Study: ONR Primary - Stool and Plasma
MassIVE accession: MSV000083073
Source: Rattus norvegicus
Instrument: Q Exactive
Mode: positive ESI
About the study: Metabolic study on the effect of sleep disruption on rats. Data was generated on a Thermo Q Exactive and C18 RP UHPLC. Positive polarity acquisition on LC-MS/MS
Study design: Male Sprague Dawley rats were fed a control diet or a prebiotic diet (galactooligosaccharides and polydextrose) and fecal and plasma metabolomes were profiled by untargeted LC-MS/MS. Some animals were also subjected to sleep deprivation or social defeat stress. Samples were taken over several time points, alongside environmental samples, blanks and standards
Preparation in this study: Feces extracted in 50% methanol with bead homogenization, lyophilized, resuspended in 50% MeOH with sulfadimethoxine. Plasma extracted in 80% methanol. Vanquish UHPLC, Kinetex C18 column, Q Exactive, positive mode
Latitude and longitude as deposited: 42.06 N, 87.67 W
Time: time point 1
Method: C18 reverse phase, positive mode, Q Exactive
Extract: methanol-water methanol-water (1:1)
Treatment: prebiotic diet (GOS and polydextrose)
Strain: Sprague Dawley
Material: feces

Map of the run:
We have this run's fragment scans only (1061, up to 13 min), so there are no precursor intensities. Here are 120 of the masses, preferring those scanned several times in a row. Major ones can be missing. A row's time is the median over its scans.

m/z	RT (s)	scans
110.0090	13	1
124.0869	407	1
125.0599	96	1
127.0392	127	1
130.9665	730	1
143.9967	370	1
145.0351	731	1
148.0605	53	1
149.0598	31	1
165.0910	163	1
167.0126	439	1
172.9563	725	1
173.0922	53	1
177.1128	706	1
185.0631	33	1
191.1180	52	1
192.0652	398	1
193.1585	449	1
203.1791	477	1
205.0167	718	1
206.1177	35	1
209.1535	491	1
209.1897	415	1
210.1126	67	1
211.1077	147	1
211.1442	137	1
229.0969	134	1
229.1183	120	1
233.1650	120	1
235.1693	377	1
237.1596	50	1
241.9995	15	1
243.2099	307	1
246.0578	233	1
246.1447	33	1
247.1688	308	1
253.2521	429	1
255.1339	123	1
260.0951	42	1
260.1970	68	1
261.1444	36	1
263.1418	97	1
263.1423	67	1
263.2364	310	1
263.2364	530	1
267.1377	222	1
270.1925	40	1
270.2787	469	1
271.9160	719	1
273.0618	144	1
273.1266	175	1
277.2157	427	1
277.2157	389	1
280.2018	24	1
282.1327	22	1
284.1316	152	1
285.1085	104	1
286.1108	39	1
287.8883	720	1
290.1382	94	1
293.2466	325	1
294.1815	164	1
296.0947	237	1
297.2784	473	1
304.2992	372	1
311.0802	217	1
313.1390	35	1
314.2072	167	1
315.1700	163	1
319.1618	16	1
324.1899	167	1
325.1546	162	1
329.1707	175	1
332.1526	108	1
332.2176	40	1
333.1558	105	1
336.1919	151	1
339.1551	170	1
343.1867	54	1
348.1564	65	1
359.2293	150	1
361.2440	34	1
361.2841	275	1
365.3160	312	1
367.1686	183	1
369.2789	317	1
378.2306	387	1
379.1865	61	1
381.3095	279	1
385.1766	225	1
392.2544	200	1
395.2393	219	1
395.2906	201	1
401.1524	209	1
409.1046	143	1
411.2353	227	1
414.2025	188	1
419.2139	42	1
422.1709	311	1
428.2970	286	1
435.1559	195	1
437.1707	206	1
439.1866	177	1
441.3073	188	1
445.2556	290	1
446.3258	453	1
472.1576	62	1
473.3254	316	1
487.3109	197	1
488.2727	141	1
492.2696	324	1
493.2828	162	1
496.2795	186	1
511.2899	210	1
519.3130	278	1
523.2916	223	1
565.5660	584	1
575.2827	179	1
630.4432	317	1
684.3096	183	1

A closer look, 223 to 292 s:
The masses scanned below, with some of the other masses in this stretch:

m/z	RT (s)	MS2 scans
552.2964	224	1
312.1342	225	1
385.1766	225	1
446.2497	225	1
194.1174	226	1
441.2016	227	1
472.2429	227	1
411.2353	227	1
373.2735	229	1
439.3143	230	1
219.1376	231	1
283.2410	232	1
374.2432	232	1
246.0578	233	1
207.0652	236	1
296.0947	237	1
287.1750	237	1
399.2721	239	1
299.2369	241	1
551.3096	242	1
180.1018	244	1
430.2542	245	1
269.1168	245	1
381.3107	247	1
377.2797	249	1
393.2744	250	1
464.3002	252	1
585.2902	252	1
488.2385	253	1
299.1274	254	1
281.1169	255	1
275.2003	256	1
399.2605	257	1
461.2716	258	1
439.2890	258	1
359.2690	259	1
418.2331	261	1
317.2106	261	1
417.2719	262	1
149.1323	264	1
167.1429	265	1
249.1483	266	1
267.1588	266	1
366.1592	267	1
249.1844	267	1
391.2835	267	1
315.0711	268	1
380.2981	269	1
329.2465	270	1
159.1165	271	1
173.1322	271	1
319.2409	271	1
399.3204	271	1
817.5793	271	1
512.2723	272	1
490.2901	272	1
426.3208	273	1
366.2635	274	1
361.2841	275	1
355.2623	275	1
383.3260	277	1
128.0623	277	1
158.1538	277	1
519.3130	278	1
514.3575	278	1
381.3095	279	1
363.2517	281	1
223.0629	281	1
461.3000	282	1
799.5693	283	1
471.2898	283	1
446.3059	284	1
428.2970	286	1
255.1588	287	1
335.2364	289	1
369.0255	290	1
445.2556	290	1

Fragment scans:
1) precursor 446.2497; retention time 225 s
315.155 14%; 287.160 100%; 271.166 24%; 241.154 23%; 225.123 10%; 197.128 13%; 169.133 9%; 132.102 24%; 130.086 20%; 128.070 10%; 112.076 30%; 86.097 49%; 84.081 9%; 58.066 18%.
Ion C20H36N3O8+, likely [M+H]+ of C20H35N3O8; structure open. (p = 0.74).
Fragment ions:
- 58.066 C3H8N+
- 84.081 C5H10N+
- 86.097 C5H12N+
- 112.076 C6H10NO+
- 128.070 C6H10NO2+
- 130.086 C6H12NO2+
- 132.102 C6H14NO2+
- 169.133 C9H17N2O+
- 197.128 C10H17N2O2+
- 225.123 C11H17N2O3+
- 241.154 C12H21N2O3+
- 271.166 C13H23N2O4+
- 287.160 C13H23N2O5+
- 315.155 C14H23N2O6+

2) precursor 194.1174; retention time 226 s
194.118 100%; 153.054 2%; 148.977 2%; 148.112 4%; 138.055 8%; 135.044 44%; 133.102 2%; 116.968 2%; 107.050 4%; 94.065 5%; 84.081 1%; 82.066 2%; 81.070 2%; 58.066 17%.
[M]+ of C11H16NO2; best candidate, uncertain: (4-carboxyphenyl)methyl-trimethylazanium, C[N+](C)(C)Cc1ccc(C(=O)O)cc1. (p = 0.55).
Chance of each structure for C11H16NO2 [M]+:
- (4-carboxyphenyl)methyl-trimethylazanium, C[N+](C)(C)Cc1ccc(C(=O)O)cc1 55%
- (3-carboxyphenyl)methyl-trimethylazanium, C[N+](C)(C)Cc1cccc(C(=O)O)c1 6%
- not listed 39%
Fragment ions:
- 58.066 C3H8N+
- 81.070 C6H9+
- 94.065 C6H8N+
- 107.050 C7H7O+
- 133.102 C10H13+
- 135.044 C8H7O2+
- 138.055 C7H8NO2+
- 148.112 C10H14N+
- 194.118 C11H16NO2+ (precursor)

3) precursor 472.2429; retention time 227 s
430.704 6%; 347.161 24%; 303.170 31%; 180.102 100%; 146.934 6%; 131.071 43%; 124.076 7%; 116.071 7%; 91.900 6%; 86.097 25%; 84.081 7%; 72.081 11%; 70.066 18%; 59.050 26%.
Tentative composition C25H34N3O6+. This spectrum alone may not be enough to confirm it. (p = 0.54).
Fragment ions:
- 59.050 C3H7O+
- 70.066 C4H8N+
- 72.081 C4H10N+
- 84.081 C5H10N+
- 86.097 C5H12N+
- 116.071 C5H10NO2+
- 124.076 C7H10NO+
- 131.071 C6H11O3+
- 180.102 C10H14NO2+
- 303.170 C17H23N2O3+
- 347.161 C18H23N2O5+

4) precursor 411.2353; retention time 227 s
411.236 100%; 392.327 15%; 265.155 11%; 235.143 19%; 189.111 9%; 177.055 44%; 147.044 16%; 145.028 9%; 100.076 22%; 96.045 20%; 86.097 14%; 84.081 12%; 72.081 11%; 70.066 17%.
Fragments with one fitting formula: 100.076 C5H10NO+, 96.045 C5H6NO+, 86.097 C5H12N+, 84.081 C5H10N+, 72.081 C4H10N+, 70.066 C4H8N+.

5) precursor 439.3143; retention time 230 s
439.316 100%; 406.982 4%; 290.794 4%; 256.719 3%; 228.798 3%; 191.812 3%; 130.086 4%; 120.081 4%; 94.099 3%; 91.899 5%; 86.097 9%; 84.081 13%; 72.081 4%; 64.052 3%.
Ion formula C22H44N2NaO5+; adduct and structure open. This ion alone may not settle the call. (p = 0.96).
Fragment ions:
- 72.081 C4H10N+
- 84.081 C5H10N+
- 86.097 C5H12N+
- 120.081 C8H10N+
- 130.086 C6H12NO2+
- 439.316 C22H44N2NaO5+ (precursor)

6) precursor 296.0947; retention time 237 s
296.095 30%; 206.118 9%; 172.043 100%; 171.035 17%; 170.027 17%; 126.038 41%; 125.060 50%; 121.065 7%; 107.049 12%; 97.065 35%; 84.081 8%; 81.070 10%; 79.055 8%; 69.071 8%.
Tentative composition C14H18NO4S+. (p = 0.56).
Chance of each structure for C14H17NO4S [M+H]+:
- 2-[[4-(methylamino)phenyl]sulfonylmethyl]hex-4-ynoic acid, CC#CCC(CS(=O)(=O)c1ccc(NC)cc1)C(=O)O 10%
- COc1ccc(OCCC2(C#N)CCS(=O)(=O)C2)cc1 3%
- O=C(O)C1CC=CCC1C(=O)NCC(O)c1ccsc1 3%
- not listed 84%
Fragment ions:
- 69.071 C5H9+
- 79.055 C6H7+
- 81.070 C6H9+
- 84.081 C5H10N+
- 97.065 C6H9O+
- 107.049 C7H7O+
- 121.065 C8H9O+
- 125.060 C7H9O2+
- 126.038 C6H8NS+
- 170.027 C7H8NO2S+
- 171.035 C7H9NO2S+•
- 172.043 C7H10NO2S+
- 206.118 C12H16NO2+
- 296.095 C14H18NO4S+ (precursor)

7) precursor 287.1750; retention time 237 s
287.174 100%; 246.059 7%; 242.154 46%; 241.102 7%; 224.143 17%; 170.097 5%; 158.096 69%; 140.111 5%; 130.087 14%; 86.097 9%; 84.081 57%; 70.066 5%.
Tentative composition C17H23N2O2+. (p = 0.53).
Fragment ions:
- 70.066 C4H8N+
- 84.081 C5H10N+
- 86.097 C5H12N+
- 130.087 C6H12NO2+
- 158.096 C11H12N+
- 170.097 C12H12N+
- 224.143 C16H18N+
- 242.154 C16H20NO+
- 287.174 C17H23N2O2+ (precursor)

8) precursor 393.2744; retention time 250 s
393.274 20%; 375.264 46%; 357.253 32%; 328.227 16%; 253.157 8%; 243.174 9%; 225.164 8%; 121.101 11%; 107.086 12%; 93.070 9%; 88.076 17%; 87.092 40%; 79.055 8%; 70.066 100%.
Ion C22H37N2O4+, likely [M+H]+ of C22H36N2O4; structure open. (p = 0.84).
Fragment ions:
- 70.066 C4H8N+
- 79.055 C6H7+
- 87.092 C4H11N2+
- 88.076 C4H10NO+
- 93.070 C7H9+
- 107.086 C8H11+
- 121.101 C9H13+
- 243.174 C17H23O+
- 328.227 C21H30NO2+
- 357.253 C22H33N2O2+
- 375.264 C22H35N2O3+
- 393.274 C22H37N2O4+ (precursor)

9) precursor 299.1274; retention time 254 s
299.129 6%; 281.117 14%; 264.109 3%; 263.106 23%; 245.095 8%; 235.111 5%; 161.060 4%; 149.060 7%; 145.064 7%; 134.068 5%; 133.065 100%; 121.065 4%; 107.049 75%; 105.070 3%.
Level 2: Enterolactone | C18H18O4 | [M+H]+ | O=C1OCC(Cc2cccc(O)c2)C1Cc1cccc(O)c1 Regioisomers cannot be ruled out by MS2. Compound class: Lignans, neolignans and related compounds / Furanoid lignans.
Fragment ions:
- 105.070 C8H9+
- 107.049 C7H7O+ (piece *Cc1cccc(O)c1)
- 121.065 C8H9O+
- 133.065 C9H9O+
- 145.064 C10H9O+
- 149.060 C9H9O2+
- 161.060 C10H9O2+
- 235.111 C17H15O+
- 245.095 C18H13O+
- 263.106 C18H15O2+
- 281.117 C18H17O3+
- 299.129 C18H19O4+ (precursor)

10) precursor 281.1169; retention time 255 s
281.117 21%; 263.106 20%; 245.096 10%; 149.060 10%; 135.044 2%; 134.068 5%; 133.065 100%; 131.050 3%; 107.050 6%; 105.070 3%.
Comes out with scan 9, and together they fit one molecule, C18H18O4, as [M+H]+ there and [M+H-H2O]+ here. That would make the ion C18H17O3+.
Fragment ions:
- 107.050 C7H7O+
- 133.065 C9H9O+
- 149.060 C9H9O2+
- 245.096 C18H13O+
- 263.106 C18H15O2+
- 281.117 C18H17O3+ (precursor)

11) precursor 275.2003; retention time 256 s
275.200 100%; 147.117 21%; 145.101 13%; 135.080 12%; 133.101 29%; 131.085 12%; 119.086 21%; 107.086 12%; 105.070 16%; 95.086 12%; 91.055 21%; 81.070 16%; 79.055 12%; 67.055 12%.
Ion formula C18H27O2+; adduct and structure open. (p = 1.00). Class: Fatty Acyls.
Fragment ions:
- 67.055 C5H7+
- 79.055 C6H7+
- 81.070 C6H9+
- 91.055 C7H7+
- 95.086 C7H11+
- 105.070 C8H9+
- 107.086 C8H11+
- 119.086 C9H11+
- 131.085 C10H11+
- 133.101 C10H13+
- 135.080 C9H11O+
- 145.101 C11H13+
- 147.117 C11H15+
- 275.200 C18H27O2+ (precursor)

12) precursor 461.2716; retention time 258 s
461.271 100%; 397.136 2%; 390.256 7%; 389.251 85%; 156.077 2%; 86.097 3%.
Tentatively CCCCCCOCCOCCOCCOCCOCCOCCOCCC(=O)O or a related isomer (C21H42O9, [M+Na]+). (p = 0.51). Class: Carboxylic acids and derivatives.
Chance of each structure for C21H42O9 [M+Na]+:
- CCCCCCOCCOCCOCCOCCOCCOCCOCCC(=O)O 38%
- CC(O)COC(C)COC(C)COC(C)COC(C)COC(C)COCCC(=O)O 17%
- CC(O)COC(C)COC(C)COC(C)COC(C)COC(C)COC(C)C(=O)O (in silico) 3%
- not listed 42%
Fragment ions:
- 389.251 C18H38NaO7+
- 461.271 C21H42NaO9+ (precursor)

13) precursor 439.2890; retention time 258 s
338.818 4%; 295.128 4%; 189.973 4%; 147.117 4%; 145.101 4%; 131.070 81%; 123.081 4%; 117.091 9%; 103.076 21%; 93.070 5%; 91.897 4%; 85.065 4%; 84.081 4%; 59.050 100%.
Appears at about the same time as scan 12, and together they fit one molecule, C21H42O9, as [M+Na]+ there and [M+H]+ here. That would make the ion C21H43O9+.
Chance of each structure for C21H42O9 [M+H]+:
- CC(O)COC(C)COC(C)COC(C)COC(C)COC(C)COC(C)C(=O)O (in silico) 17%
- CC(O)COC(C)COC(C)COC(C)COC(C)COC(C)COCCC(=O)O 8%
- not listed 75%
Fragment ions:
- 59.050 C3H7O+
- 85.065 C5H9O+
- 93.070 C7H9+
- 103.076 C5H11O2+
- 117.091 C6H13O2+
- 131.070 C6H11O3+

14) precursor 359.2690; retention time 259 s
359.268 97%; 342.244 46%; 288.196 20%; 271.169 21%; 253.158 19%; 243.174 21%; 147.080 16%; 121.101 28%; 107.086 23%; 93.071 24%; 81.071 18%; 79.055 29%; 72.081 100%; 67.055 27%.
Tentative composition C22H35N2O2+. (p = 0.76).
Fragment ions:
- 67.055 C5H7+
- 72.081 C4H10N+
- 79.055 C6H7+
- 81.071 C6H9+
- 93.071 C7H9+
- 107.086 C8H11+
- 121.101 C9H13+
- 147.080 C10H11O+
- 243.174 C17H23O+
- 271.169 C18H23O2+
- 288.196 C18H26NO2+
- 342.244 C22H32NO2+
- 359.268 C22H35N2O2+ (precursor)

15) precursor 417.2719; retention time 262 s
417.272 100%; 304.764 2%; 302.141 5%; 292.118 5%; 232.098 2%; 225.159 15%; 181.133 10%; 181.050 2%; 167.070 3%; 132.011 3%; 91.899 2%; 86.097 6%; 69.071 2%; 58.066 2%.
Ion formula C22H38N2NaO4+; adduct and structure open. This ion alone may not settle the call. (p = 0.95).
Fragment ions:
- 58.066 C3H8N+
- 69.071 C5H9+
- 86.097 C5H12N+
- 167.070 C9H11O3+
- 181.050 C9H9O4+
- 181.133 C10H17N2O+
- 225.159 C12H21N2O2+
- 417.272 C22H38N2NaO4+ (precursor)

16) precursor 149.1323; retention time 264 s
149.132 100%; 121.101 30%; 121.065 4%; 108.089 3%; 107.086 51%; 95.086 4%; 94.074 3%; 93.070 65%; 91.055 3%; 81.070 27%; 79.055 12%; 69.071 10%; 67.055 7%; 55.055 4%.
Ion formula C11H17+; adduct and structure open. (p = 1.00).
Fragment ions:
- 55.055 C4H7+
- 67.055 C5H7+
- 69.071 C5H9+
- 79.055 C6H7+
- 81.070 C6H9+
- 91.055 C7H7+
- 93.070 C7H9+
- 95.086 C7H11+
- 107.086 C8H11+
- 121.101 C9H13+
- 149.132 C11H17+ (precursor)

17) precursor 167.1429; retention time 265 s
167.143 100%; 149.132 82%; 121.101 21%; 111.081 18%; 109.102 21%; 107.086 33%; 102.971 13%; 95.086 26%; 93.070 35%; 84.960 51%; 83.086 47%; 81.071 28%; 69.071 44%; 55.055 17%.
Ion formula C11H19O+; adduct and structure open. (p = 1.00).
Fragment ions:
- 55.055 C4H7+
- 69.071 C5H9+
- 81.071 C6H9+
- 83.086 C6H11+
- 93.070 C7H9+
- 95.086 C7H11+
- 107.086 C8H11+
- 109.102 C8H13+
- 111.081 C7H11O+
- 121.101 C9H13+
- 149.132 C11H17+
- 167.143 C11H19O+ (precursor)

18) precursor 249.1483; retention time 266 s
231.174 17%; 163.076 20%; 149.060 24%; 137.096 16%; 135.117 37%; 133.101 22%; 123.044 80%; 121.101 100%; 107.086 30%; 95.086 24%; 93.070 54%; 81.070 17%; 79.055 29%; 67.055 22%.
Ion formula C15H21O3+; adduct and structure open. (p = 1.00).
Fragment ions:
- 67.055 C5H7+
- 79.055 C6H7+
- 81.070 C6H9+
- 93.070 C7H9+
- 95.086 C7H11+
- 107.086 C8H11+
- 121.101 C9H13+
- 123.044 C7H7O2+
- 133.101 C10H13+
- 135.117 C10H15+
- 137.096 C9H13O+
- 149.060 C9H9O2+
- 163.076 C10H11O2+

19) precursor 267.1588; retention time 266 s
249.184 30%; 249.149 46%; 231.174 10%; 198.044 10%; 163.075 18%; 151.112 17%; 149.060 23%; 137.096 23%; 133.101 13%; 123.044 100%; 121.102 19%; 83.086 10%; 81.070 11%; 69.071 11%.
Ion C15H23O4+, likely [M+H]+ of C15H22O4; structure open. (p = 0.97).
Chance of each structure for C15H22O4 [M+H]+:
- O=C(O)CCCCCCCCc1ccc(O)c(O)c1 22%
- O=C(O)CCCCCCCCc1cc(O)cc(O)c1 (in silico) 3%
- not listed 75%
Fragment ions:
- 69.071 C5H9+
- 81.070 C6H9+
- 83.086 C6H11+
- 121.102 C9H13+
- 123.044 C7H7O2+
- 133.101 C10H13+
- 137.096 C9H13O+
- 149.060 C9H9O2+
- 151.112 C10H15O+
- 249.149 C15H21O3+

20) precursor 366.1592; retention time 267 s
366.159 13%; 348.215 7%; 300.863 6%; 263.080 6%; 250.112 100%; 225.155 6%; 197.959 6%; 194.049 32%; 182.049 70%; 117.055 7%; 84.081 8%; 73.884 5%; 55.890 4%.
Ion C16H24N5O3S+, likely [M+H]+ of C16H23N5O3S; structure open. (p = 0.92). Class: Purine nucleosides.
Chance of each structure for C16H23N5O3S [M+H]+:
- CSc1nc(NCC=C(C)C)c2ncn(C3CC(O)C(CO)O3)c2n1 (in silico) 19%
- not listed 81%
Fragment ions:
- 84.081 C5H10N+
- 117.055 C5H9O3+
- 182.049 C6H8N5S+
- 194.049 C7H8N5S+
- 250.112 C11H16N5S+
- 366.159 C16H24N5O3S+ (precursor)

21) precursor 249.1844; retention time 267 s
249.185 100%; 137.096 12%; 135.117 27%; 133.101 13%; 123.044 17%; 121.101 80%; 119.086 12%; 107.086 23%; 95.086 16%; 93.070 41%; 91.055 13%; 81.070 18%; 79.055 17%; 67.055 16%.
Ion formula C16H25O2+; adduct and structure open. (p = 1.00).
Fragment ions:
- 67.055 C5H7+
- 79.055 C6H7+
- 81.070 C6H9+
- 91.055 C7H7+
- 93.070 C7H9+
- 95.086 C7H11+
- 107.086 C8H11+
- 119.086 C9H11+
- 121.101 C9H13+
- 123.044 C7H7O2+
- 133.101 C10H13+
- 135.117 C10H15+
- 137.096 C9H13O+
- 249.185 C16H25O2+ (precursor)

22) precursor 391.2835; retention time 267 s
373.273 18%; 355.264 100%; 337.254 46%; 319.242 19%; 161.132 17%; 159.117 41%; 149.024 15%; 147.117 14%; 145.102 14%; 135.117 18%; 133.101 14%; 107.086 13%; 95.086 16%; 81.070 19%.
Ion formula C24H39O4+; adduct and structure open. (p = 1.00). Class: Steroids and steroid derivatives.
Fragment ions:
- 81.070 C6H9+
- 95.086 C7H11+
- 107.086 C8H11+
- 133.101 C10H13+
- 135.117 C10H15+
- 145.102 C11H13+
- 147.117 C11H15+
- 149.024 C8H5O3+
- 159.117 C12H15+
- 161.132 C12H17+
- 319.242 C24H31+
- 337.254 C24H33O+
- 355.264 C24H35O2+
- 373.273 C24H37O3+

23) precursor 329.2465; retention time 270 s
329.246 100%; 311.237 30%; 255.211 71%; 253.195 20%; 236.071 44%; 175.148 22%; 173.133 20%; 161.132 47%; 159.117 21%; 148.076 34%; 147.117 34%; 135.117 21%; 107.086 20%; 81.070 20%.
Ion formula C22H33O2+; adduct and structure open. (p = 0.99).
Fragment ions:
- 81.070 C6H9+
- 107.086 C8H11+
- 135.117 C10H15+
- 147.117 C11H15+
- 159.117 C12H15+
- 161.132 C12H17+
- 173.133 C13H17+
- 175.148 C13H19+
- 253.195 C19H25+
- 255.211 C19H27+
- 311.237 C22H31O+
- 329.246 C22H33O2+ (precursor)

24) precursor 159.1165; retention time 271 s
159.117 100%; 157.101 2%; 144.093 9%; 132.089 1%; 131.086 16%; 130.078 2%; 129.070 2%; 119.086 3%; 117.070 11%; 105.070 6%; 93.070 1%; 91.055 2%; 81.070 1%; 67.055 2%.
Ion formula C12H15+; adduct and structure open. (p = 1.00).
Fragment ions:
- 67.055 C5H7+
- 81.070 C6H9+
- 91.055 C7H7+
- 93.070 C7H9+
- 105.070 C8H9+
- 117.070 C9H9+
- 119.086 C9H11+
- 129.070 C10H9+
- 130.078 C10H10+•
- 131.086 C10H11+
- 144.093 C11H12+•
- 159.117 C12H15+ (precursor)

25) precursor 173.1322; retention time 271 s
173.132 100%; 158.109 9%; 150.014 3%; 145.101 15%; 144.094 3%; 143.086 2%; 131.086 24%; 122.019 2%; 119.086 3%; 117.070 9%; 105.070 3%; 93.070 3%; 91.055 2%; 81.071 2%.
Ion formula C13H17+; adduct and structure open. (p = 1.00).
Fragment ions:
- 81.071 C6H9+
- 91.055 C7H7+
- 93.070 C7H9+
- 105.070 C8H9+
- 117.070 C9H9+
- 119.086 C9H11+
- 131.086 C10H11+
- 143.086 C11H11+
- 144.094 C11H12+•
- 145.101 C11H13+
- 158.109 C12H14+•
- 173.132 C13H17+ (precursor)

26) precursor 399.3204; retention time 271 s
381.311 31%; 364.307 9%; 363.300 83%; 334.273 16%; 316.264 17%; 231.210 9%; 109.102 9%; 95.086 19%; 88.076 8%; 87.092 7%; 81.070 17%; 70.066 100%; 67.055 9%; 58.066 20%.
Ion C22H43N2O4+, likely [M+H]+ of C22H42N2O4; structure open. (p = 0.91).
Fragment ions:
- 58.066 C3H8N+
- 67.055 C5H7+
- 70.066 C4H8N+
- 81.070 C6H9+
- 87.092 C4H11N2+
- 88.076 C4H10NO+
- 95.086 C7H11+
- 109.102 C8H13+
- 316.264 C21H34NO+
- 334.273 C21H36NO2+
- 363.300 C22H39N2O2+
- 381.311 C22H41N2O3+

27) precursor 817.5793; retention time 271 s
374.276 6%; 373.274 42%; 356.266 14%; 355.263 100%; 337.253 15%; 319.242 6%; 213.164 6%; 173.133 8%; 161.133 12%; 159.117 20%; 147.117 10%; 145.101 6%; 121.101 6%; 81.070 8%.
Ion formula C48H81O10+; adduct and structure open. (p = 1.00).
Chance of each structure for C24H40O5 [2M+H]+:
- Muricholic acid, CC(CCC(=O)O)C1CCC2C3C(O)C(O)C4CC(O)CCC4(C)C3CCC12C 28%
- 3a,4b,7a-trihydroxy-5b-cholanoic acid, CC(CCC(=O)O)C1CCC2C3C(O)CC4C(O)C(O)CCC4(C)C3CCC12C 4%
- 3beta,5alpha,6beta-Trihydroxycholan-24-oic Acid, CC(CCC(=O)O)C1CCC2C3CC(O)C4(O)CC(O)CCC4(C)C3CCC12C 3%
- not listed 65%
Fragment ions:
- 81.070 C6H9+
- 121.101 C9H13+
- 145.101 C11H13+
- 147.117 C11H15+
- 159.117 C12H15+
- 161.133 C12H17+
- 173.133 C13H17+
- 213.164 C16H21+
- 319.242 C24H31+
- 337.253 C24H33O+
- 355.263 C24H35O2+
- 373.274 C24H37O3+

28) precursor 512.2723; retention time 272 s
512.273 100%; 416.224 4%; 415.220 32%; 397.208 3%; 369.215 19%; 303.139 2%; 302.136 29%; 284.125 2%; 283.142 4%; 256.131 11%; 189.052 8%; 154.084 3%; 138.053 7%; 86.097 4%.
Ion C26H39N3NaO6+, likely [M+Na]+ of C26H39N3O6; structure open. (p = 0.97). Class: Carboxylic acids and derivatives.
Fragment ions:
- 86.097 C5H12N+
- 138.053 C5H9NNaO2+
- 154.084 C6H13NNaO2+
- 189.052 C9H10NaO3+
- 283.142 C15H20N2NaO2+
- 284.125 C12H18N3O5+
- 369.215 C20H30N2NaO3+
- 397.208 C21H30N2NaO4+
- 415.220 C21H32N2NaO5+
- 512.273 C26H39N3NaO6+ (precursor)

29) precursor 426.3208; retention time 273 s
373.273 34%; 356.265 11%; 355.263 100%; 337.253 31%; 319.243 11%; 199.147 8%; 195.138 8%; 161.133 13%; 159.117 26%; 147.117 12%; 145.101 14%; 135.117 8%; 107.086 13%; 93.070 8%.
Likely Muricholic acid, CC(CCC(=O)O)C1CCC2C3C(O)C(O)C4CC(O)CCC4(C)C3CCC12C (C24H40O5, [M+NH4]+). (p = 0.72). Class: Steroids and steroid derivatives.
Chance of each structure for C24H40O5 [M+NH4]+:
- Muricholic acid, CC(CCC(=O)O)C1CCC2C3C(O)C(O)C4CC(O)CCC4(C)C3CCC12C 72%
- CC(CCC(=O)O)C1CCC2C3C(O)CC4CC(O)CCC4(C)C3C(O)CC12C 5%
- not listed 23%
Fragment ions:
- 93.070 C7H9+
- 107.086 C8H11+
- 135.117 C10H15+
- 145.101 C11H13+
- 147.117 C11H15+
- 159.117 C12H15+
- 161.133 C12H17+
- 195.138 C12H19O2+
- 337.253 C24H33O+
- 355.263 C24H35O2+
- 373.273 C24H37O3+

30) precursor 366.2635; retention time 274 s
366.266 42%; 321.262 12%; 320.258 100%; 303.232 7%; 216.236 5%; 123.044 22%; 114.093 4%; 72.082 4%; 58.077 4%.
Tentatively CCCCCCCCCCCCNC(Cc1ccc(O)c(O)c1)C(=O)O or a related isomer (C21H35NO4, [M+H]+). (p = 0.58).
Fragment ions:
- 72.082 C4H10N+
- 123.044 C7H7O2+
- 303.232 C20H31O2+
- 320.258 C20H34NO2+
- 366.266 C21H36NO4+ (precursor)

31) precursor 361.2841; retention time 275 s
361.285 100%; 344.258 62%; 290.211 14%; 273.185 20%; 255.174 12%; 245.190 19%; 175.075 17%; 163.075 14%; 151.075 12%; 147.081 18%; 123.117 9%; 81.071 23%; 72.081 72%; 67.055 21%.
Ion formula C22H37N2O2+; adduct and structure open. (p = 0.99).
Fragment ions:
- 67.055 C5H7+
- 72.081 C4H10N+
- 81.071 C6H9+
- 123.117 C9H15+
- 147.081 C10H11O+
- 151.075 C9H11O2+
- 163.075 C10H11O2+
- 175.075 C11H11O2+
- 245.190 C17H25O+
- 273.185 C18H25O2+
- 290.211 C18H28NO2+
- 344.258 C22H34NO2+
- 361.285 C22H37N2O2+ (precursor)

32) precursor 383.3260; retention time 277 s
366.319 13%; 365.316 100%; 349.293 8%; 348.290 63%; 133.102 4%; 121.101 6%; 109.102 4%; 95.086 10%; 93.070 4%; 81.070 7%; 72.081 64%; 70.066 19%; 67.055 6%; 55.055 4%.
Ion C22H43N2O3+, likely [M+H]+ of C22H42N2O3; structure open. (p = 0.97).
Fragment ions:
- 55.055 C4H7+
- 67.055 C5H7+
- 70.066 C4H8N+
- 72.081 C4H10N+
- 81.070 C6H9+
- 93.070 C7H9+
- 95.086 C7H11+
- 109.102 C8H13+
- 121.101 C9H13+
- 133.102 C10H13+
- 348.290 C22H38NO2+
- 365.316 C22H41N2O2+

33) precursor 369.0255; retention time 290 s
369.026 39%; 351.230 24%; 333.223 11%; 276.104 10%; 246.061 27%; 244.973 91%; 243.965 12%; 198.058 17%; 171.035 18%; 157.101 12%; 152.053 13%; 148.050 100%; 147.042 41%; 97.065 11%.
Fragments with one fitting formula: 157.101 C12H13+, 97.065 C6H9O+.

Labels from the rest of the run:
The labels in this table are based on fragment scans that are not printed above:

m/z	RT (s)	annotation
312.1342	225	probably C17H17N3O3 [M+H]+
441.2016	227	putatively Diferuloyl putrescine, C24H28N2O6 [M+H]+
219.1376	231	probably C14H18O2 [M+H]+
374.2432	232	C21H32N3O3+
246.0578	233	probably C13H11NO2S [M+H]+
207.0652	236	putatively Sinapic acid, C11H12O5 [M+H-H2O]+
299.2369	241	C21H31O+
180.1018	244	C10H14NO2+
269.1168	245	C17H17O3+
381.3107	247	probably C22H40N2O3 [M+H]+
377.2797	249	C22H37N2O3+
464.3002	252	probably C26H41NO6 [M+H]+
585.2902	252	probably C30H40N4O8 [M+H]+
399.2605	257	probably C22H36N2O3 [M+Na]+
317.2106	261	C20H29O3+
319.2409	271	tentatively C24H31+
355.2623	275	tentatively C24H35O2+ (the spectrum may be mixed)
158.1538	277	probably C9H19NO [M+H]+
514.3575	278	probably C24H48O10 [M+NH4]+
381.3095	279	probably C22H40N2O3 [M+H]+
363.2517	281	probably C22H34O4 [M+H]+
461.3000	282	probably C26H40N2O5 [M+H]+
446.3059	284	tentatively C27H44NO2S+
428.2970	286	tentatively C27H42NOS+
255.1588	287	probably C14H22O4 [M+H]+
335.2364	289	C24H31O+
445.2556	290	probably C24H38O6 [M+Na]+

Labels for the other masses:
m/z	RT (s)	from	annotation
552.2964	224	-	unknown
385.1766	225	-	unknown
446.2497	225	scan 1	probably C20H35N3O8 [M+H]+
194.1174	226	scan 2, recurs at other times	tentatively (4-carboxyphenyl)methyl-trimethylazanium, C11H16NO2 [M]+, usually a lab contaminant (perhaps background, or a peak's tail)
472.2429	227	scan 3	tentatively C25H34N3O6+
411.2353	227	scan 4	unknown
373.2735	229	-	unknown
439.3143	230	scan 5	probably C22H44N2NaO5+
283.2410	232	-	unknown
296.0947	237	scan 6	tentatively C14H18NO4S+
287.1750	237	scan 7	tentatively C17H23N2O2+
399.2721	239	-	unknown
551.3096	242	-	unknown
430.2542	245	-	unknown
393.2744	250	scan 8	probably C22H36N2O4 [M+H]+
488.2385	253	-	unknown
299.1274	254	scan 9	putatively Enterolactone, C18H18O4 [M+H]+
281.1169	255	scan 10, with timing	probably [M+H-H2O]+ of the molecule that gives 299.1274 (putatively Enterolactone)
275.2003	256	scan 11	C18H27O2+
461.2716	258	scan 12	tentatively CCCCCCOCCOCCOCCOCCOCCOCCOCCC(=O)O or an isomer, C21H42O9 [M+Na]+, usually a lab contaminant
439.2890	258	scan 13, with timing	probably [M+H]+ of the molecule that gives 461.2716 (tentatively CCCCCCOCCOCCOCCOCCOCCOCCOCCC(=O)O or an isomer), usually a lab contaminant
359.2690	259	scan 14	tentatively C22H35N2O2+
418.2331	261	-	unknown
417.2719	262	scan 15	probably C22H38N2NaO4+
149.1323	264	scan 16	C11H17+
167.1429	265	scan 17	C11H19O+
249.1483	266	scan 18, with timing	probably [M+H-H2O]+ of the molecule that gives 267.1588 (C15H22O4)
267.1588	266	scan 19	probably C15H22O4 [M+H]+
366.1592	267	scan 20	probably C16H23N5O3S [M+H]+
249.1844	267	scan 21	C16H25O2+
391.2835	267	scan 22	C24H39O4+
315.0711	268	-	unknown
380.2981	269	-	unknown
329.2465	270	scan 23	C22H33O2+
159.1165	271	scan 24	C12H15+
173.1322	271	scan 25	C13H17+
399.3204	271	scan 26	probably C22H42N2O4 [M+H]+
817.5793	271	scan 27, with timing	probably [2M+H]+ of the molecule that gives 426.3208 (likely Muricholic acid)
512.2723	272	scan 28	probably C26H39N3O6 [M+Na]+
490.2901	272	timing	probably [M+H]+ of the molecule that gives 512.2723 (C26H39N3O6)
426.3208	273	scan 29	likely Muricholic acid, C24H40O5 [M+NH4]+
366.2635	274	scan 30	tentatively CCCCCCCCCCCCNC(Cc1ccc(O)c(O)c1)C(=O)O or an isomer, C21H35NO4 [M+H]+
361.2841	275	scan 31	C22H37N2O2+
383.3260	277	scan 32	probably C22H42N2O3 [M+H]+
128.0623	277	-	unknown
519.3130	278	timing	probably [M+Na]+ of the molecule that gives 514.3575 (C24H48O10)
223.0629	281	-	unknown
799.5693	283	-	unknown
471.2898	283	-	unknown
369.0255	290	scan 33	unknown

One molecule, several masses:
- At 254 s, 2 masses probably come from one molecule, putatively Enterolactone (C18H18O4): 299.1274 [M+H]+ and 281.1169 [M+H-H2O]+.
- At 258 s, 2 masses probably come from one molecule, tentatively CCCCCCOCCOCCOCCOCCOCCOCCOCCC(=O)O or an isomer (C21H42O9), usually a lab contaminant: 461.2716 [M+Na]+ and 439.2890 [M+H]+.
- At 266 s, 2 masses probably come from one molecule, C15H22O4: 267.1588 [M+H]+ and 249.1483 [M+H-H2O]+.
- At 272 s, 2 masses probably come from one molecule, C26H39N3O6: 512.2723 [M+Na]+ and 490.2901 [M+H]+.
- At 273 s, 2 masses probably come from one molecule, likely Muricholic acid (C24H40O5): 426.3208 [M+NH4]+ and 817.5793 [2M+H]+.
- At 278 s, 2 masses probably come from one molecule, C24H48O10: 514.3575 [M+NH4]+ and 519.3130 [M+Na]+.